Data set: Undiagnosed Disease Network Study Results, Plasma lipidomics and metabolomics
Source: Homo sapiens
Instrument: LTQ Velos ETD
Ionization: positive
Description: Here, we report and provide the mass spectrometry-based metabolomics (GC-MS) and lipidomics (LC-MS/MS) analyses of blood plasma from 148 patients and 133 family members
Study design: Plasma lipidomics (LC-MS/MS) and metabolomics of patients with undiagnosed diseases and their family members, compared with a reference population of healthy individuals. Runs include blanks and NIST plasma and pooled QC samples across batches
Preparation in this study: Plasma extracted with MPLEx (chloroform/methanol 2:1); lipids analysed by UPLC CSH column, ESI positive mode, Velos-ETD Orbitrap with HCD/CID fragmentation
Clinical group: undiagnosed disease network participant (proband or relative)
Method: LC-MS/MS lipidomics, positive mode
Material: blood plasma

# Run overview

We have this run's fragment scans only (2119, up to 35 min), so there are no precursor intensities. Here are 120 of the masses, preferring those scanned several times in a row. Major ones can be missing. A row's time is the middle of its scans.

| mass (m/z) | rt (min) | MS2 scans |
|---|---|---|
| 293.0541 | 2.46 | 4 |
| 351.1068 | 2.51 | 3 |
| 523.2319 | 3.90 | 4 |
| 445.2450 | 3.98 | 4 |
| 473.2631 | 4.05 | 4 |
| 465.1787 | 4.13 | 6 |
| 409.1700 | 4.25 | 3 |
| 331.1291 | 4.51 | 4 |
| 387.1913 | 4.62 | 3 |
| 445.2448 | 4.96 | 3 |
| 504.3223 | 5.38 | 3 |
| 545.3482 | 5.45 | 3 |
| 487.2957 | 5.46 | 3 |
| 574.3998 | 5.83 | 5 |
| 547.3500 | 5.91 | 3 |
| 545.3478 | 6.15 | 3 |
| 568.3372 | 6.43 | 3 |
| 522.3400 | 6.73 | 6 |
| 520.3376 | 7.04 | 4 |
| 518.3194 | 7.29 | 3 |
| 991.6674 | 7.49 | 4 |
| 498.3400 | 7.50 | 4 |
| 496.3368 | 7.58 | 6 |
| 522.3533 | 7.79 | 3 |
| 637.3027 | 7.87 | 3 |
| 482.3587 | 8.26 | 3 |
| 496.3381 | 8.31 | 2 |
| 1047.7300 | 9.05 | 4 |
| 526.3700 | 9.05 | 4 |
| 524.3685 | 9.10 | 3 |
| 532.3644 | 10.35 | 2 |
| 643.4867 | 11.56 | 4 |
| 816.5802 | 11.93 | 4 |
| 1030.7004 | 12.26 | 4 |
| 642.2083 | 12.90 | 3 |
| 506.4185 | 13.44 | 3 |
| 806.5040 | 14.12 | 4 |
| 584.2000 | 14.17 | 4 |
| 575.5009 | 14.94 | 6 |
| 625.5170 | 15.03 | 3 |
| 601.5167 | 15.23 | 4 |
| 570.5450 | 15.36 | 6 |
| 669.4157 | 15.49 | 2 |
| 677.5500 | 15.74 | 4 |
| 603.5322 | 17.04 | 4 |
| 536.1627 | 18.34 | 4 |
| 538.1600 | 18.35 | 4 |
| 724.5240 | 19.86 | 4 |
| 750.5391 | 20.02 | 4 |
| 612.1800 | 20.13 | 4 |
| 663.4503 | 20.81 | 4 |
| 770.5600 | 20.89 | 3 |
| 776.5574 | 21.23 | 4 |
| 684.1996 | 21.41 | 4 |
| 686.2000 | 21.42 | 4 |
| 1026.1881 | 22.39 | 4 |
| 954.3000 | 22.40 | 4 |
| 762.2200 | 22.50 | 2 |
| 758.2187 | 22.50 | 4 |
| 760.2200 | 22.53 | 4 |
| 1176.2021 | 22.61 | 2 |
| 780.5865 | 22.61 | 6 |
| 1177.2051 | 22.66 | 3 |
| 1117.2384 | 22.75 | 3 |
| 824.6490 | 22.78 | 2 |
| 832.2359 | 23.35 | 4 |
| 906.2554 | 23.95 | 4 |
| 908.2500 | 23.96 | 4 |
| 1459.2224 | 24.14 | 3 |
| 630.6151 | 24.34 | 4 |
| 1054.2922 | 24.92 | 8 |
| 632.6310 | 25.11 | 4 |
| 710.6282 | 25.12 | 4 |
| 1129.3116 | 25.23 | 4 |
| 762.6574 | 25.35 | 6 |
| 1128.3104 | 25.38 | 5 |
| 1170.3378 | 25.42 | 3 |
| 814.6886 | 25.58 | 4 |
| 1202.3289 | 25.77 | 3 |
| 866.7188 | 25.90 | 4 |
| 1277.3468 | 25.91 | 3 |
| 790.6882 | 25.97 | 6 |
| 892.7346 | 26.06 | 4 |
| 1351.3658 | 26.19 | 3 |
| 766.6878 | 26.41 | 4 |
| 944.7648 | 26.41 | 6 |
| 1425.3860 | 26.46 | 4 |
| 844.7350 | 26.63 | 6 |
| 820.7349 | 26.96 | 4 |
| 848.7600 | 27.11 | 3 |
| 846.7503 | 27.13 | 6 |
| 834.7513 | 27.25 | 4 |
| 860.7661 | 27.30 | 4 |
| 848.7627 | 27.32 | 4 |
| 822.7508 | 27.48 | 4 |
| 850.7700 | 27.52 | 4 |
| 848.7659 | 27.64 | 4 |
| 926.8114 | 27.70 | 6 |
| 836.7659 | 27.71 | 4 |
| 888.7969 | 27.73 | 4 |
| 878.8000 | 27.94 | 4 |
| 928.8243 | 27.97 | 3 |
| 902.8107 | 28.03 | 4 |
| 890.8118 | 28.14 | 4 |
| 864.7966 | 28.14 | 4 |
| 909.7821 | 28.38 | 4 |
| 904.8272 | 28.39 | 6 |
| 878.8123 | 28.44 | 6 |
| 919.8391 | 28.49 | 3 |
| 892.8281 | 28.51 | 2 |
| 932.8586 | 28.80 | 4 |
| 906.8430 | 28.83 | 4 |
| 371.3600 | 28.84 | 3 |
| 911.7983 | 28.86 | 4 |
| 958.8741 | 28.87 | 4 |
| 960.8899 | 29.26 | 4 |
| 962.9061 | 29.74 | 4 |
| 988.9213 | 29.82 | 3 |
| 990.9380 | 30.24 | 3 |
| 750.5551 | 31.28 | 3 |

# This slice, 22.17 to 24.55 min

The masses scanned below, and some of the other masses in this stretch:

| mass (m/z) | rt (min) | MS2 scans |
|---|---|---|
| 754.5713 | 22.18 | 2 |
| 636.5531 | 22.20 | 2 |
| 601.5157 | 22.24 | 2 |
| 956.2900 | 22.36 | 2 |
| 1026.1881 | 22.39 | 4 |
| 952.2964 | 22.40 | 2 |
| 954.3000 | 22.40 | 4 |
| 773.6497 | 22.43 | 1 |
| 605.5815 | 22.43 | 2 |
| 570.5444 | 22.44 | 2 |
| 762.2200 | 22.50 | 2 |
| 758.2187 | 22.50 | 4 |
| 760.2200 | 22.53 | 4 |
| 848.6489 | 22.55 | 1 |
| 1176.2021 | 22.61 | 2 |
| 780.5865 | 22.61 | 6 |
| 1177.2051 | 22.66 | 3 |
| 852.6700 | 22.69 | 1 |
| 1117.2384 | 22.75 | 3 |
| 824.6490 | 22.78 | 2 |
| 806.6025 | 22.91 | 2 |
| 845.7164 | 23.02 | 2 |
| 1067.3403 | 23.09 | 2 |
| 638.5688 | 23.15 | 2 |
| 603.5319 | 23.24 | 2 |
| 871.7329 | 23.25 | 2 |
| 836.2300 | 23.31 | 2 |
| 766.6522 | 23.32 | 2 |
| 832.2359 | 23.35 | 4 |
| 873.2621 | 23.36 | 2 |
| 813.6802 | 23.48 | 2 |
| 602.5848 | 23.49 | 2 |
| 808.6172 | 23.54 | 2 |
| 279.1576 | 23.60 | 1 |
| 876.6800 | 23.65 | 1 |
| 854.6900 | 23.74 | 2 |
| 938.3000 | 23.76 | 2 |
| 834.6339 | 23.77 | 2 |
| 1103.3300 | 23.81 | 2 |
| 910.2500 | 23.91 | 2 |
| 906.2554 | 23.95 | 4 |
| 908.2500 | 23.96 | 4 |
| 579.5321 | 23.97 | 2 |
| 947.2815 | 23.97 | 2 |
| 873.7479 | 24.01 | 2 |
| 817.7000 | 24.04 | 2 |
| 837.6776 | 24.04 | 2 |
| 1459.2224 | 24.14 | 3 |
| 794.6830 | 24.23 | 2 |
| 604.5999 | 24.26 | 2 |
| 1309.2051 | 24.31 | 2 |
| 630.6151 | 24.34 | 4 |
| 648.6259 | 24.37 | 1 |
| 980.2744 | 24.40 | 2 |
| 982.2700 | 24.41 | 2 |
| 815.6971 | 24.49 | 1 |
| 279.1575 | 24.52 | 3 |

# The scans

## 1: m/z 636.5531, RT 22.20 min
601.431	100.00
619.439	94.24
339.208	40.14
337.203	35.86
Composition C39H74NO5+; not identified further. This scan alone may not settle the call. Much of the strong signal is not assigned to this ion.

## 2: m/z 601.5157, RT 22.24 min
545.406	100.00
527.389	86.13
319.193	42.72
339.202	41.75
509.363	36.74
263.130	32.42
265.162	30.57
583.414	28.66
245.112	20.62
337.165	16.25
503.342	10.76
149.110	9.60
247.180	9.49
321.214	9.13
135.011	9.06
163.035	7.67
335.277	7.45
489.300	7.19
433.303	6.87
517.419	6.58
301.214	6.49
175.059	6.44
Ion formula probably C39H69O4+. This scan alone may not settle the call. Much of the strong signal is not assigned to this ion.

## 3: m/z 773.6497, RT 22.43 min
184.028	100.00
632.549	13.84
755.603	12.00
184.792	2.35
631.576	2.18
A weak lead: SM 39:1;O2, C44H89N2O6P, [M+H]+. Confidence 0.53.
Peak formulas, by exact mass: 184.028 C8H9O3P+•

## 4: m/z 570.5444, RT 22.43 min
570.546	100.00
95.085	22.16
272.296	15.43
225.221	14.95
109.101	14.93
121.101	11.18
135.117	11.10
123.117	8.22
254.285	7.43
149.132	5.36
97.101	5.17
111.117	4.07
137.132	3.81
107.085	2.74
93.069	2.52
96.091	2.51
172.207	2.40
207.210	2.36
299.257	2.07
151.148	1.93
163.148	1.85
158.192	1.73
By mass alone: 163.148 C12H19+, 151.148 C11H19+, 149.132 C11H17+, 137.132 C10H17+, 135.117 C10H15+, 123.117 C9H15+, 121.101 C9H13+, 111.117 C8H15+, 109.101 C8H13+, 107.085 C8H11+, 97.101 C7H13+, 95.085 C7H11+, 93.069 C7H9+. No formula scored well. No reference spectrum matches.

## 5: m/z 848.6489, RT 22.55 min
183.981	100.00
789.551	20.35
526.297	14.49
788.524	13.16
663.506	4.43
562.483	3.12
Ion formula probably C50H91NO7P+. This scan alone may not settle the call. Much of the strong signal is not assigned to this ion.

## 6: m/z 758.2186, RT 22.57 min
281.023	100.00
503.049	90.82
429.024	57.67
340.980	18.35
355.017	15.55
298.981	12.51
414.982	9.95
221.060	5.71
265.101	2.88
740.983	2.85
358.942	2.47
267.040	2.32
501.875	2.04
Reads as siloxane background ion. This scan alone may not settle the call. Confidence 0.93.

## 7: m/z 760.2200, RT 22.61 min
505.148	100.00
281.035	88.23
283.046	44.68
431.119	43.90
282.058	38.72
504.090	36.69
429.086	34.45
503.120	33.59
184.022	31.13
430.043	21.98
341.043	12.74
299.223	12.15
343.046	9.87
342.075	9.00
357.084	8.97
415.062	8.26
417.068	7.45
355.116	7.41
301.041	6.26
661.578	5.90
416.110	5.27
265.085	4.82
Reads as siloxane background ion. This scan alone may not settle the call. Confidence 0.93.

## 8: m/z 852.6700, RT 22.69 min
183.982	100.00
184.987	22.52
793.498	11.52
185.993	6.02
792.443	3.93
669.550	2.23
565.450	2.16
Ion formula probably C50H93NO7P+. What was isolated is the M+2 isotope of that ion.

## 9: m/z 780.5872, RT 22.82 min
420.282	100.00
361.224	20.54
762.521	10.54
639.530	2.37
Composition C45H83NO7P+; not identified further. Confidence 0.97. Class: Glycerophospholipids. This scan alone may not settle the call.
Peak formulas, by exact mass: 361.224 C21H31NO4+•

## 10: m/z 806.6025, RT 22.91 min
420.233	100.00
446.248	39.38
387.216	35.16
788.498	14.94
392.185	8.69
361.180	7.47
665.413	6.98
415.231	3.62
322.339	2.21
Ion formula probably C47H85NO7P+.

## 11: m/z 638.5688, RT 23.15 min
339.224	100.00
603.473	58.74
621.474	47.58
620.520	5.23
Ion formula probably C39H76NO5+. This scan alone may not settle the call. Much of the strong signal is not assigned to this ion.

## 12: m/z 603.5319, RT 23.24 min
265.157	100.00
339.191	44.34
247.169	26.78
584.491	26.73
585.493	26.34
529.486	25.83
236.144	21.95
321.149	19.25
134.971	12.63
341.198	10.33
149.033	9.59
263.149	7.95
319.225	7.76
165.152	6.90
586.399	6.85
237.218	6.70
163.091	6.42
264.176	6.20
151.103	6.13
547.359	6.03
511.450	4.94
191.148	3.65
Ion formula probably C39H71O4+.

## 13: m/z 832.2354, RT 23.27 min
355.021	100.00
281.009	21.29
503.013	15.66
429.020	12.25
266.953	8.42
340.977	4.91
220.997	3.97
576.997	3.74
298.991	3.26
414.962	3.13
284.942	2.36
Reads as siloxane background ion. This scan alone may not settle the call. Confidence 0.93.

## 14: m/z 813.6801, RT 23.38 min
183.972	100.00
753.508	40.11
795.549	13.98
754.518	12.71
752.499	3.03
Ion formula probably C47H94N2O6P+. This scan alone may not settle the call. Much of the strong signal is not assigned to this ion.

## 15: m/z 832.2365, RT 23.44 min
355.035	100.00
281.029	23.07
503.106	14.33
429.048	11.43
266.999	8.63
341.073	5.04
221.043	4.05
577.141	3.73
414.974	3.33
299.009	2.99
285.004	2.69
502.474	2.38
Reads as siloxane background ion. This scan alone may not settle the call. Confidence 0.93.

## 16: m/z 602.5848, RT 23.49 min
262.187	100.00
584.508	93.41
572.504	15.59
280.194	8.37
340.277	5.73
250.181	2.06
Composition C40H76NO2+; not identified further. This scan alone may not settle the call. Much of the strong signal is not assigned to this ion.

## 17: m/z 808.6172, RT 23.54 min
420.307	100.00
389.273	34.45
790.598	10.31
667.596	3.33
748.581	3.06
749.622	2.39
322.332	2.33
Composition C47H87NO7P+; not identified further. This scan alone may not settle the call.

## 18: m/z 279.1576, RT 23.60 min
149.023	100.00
Ion C16H23O4+, likely [M+H]+ of C16H22O4; structure open. Confidence 0.77. Class: Benzene and substituted derivatives.
Peak formulas, by exact mass: 149.023 C8H5O3+
Possible structures for C16H22O4 [M+H]+ (probability): Dibutyl phthalate, CCCCOC(=O)c1ccccc1C(=O)OCCCC: 0.27; Diisobutyl phthalate, CC(C)COC(=O)c1ccccc1C(=O)OCC(C)C: 0.07; Octyl hydrogen phthalate, CCCCCCCCOC(=O)c1ccccc1C(=O)O: 0.07; none of these: 0.59

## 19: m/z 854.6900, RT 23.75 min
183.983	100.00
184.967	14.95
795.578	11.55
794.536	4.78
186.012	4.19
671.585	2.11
Ion formula probably C50H97NO7P+. This scan alone may not settle the call. Much of the strong signal is not assigned to this ion.

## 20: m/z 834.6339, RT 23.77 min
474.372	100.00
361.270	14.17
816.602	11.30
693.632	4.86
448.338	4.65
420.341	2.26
Composition C49H89NO7P+; not identified further. This scan alone may not settle the call.

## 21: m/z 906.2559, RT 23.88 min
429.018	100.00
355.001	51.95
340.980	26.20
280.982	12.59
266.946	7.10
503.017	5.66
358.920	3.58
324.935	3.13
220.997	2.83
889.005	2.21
Reads as siloxane background ion. This scan alone may not settle the call. Confidence 0.93.

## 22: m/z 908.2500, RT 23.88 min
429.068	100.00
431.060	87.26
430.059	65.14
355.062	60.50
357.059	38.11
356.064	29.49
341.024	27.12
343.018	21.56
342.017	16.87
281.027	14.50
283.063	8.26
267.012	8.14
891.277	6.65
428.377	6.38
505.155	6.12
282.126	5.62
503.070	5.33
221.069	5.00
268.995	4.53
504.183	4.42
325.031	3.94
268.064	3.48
Reads as siloxane background ion. This scan alone may not settle the call. Confidence 0.93.

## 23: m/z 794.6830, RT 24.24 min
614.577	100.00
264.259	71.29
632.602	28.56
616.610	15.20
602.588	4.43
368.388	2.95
Composition C48H92NO7+; not identified further. This scan alone may not settle the call.

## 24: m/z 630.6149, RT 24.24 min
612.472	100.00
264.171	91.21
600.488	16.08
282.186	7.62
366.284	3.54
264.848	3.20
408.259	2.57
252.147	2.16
Composition C42H80NO2+; not identified further. This scan alone may not settle the call. Much of the strong signal is not assigned to this ion.

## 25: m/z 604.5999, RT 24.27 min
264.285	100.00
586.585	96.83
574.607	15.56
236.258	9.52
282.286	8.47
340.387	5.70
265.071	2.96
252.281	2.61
Ion formula probably C40H78NO2+. This scan alone may not settle the call.

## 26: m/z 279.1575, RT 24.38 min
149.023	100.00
Ion C16H23O4+, likely [M+H]+ of C16H22O4; structure open. Confidence 0.77. Class: Benzene and substituted derivatives.
Peak formulas, by exact mass: 149.023 C8H5O3+
Possible structures for C16H22O4 [M+H]+ (probability): Dibutyl phthalate, CCCCOC(=O)c1ccccc1C(=O)OCCCC: 0.27; Diisobutyl phthalate, CC(C)COC(=O)c1ccccc1C(=O)OCC(C)C: 0.07; Octyl hydrogen phthalate, CCCCCCCCOC(=O)c1ccccc1C(=O)O: 0.06; none of these: 0.60

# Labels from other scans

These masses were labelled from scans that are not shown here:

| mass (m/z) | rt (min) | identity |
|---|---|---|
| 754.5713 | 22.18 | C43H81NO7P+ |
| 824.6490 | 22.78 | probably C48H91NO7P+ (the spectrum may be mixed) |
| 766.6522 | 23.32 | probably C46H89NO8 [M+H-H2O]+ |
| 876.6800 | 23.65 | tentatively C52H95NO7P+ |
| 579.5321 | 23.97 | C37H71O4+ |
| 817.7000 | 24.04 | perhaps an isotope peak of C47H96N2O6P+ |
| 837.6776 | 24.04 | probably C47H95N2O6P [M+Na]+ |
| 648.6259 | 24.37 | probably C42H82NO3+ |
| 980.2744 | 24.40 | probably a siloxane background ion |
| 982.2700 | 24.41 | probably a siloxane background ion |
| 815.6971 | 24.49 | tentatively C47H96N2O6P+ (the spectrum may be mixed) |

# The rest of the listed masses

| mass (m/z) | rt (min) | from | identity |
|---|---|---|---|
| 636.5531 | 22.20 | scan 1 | probably C39H74NO5+ (the spectrum may be mixed) |
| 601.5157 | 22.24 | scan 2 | tentatively C39H69O4+ (the spectrum may be mixed) |
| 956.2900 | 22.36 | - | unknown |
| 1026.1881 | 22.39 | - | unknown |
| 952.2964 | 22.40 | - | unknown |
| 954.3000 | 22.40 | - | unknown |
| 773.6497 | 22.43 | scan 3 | tentatively SM 39:1;O2, C44H89N2O6P [M+H]+ |
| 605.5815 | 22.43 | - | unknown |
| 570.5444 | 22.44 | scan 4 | unknown |
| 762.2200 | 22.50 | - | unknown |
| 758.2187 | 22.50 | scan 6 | probably a siloxane background ion |
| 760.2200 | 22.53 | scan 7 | probably a siloxane background ion |
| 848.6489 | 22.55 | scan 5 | tentatively C50H91NO7P+ (the spectrum may be mixed) |
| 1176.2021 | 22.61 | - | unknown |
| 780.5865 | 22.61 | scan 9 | probably C45H83NO7P+ |
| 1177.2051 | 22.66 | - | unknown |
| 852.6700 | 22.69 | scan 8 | perhaps an isotope peak of C50H93NO7P+ |
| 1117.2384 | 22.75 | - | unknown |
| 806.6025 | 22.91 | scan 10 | tentatively C47H85NO7P+ |
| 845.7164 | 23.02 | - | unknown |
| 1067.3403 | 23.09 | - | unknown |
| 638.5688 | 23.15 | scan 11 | tentatively C39H76NO5+ (the spectrum may be mixed) |
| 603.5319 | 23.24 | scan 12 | tentatively C39H71O4+ |
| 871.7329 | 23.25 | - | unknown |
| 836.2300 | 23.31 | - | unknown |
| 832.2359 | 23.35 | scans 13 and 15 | probably a siloxane background ion |
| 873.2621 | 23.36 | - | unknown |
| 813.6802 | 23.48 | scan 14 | tentatively C47H94N2O6P+ (the spectrum may be mixed) |
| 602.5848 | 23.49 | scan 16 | probably C40H76NO2+ (the spectrum may be mixed) |
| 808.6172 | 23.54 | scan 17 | probably C47H87NO7P+ |
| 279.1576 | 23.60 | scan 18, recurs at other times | probably C16H22O4 [M+H]+ (perhaps background, or a peak's tail) |
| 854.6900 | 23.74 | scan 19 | tentatively C50H97NO7P+ (the spectrum may be mixed) |
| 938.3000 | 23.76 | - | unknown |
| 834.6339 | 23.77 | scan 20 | probably C49H89NO7P+ |
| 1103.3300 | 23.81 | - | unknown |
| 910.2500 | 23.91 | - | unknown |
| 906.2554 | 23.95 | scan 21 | probably a siloxane background ion |
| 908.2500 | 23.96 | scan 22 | probably a siloxane background ion |
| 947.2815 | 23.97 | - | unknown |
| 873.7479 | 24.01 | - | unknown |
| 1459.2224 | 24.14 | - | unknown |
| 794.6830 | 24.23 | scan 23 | probably C48H92NO7+ |
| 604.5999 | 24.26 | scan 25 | tentatively C40H78NO2+ |
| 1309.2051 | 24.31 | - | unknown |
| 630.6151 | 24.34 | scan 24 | probably C42H80NO2+ (the spectrum may be mixed) |
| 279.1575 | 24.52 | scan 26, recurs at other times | probably C16H22O4 [M+H]+ (perhaps background, or a peak's tail) |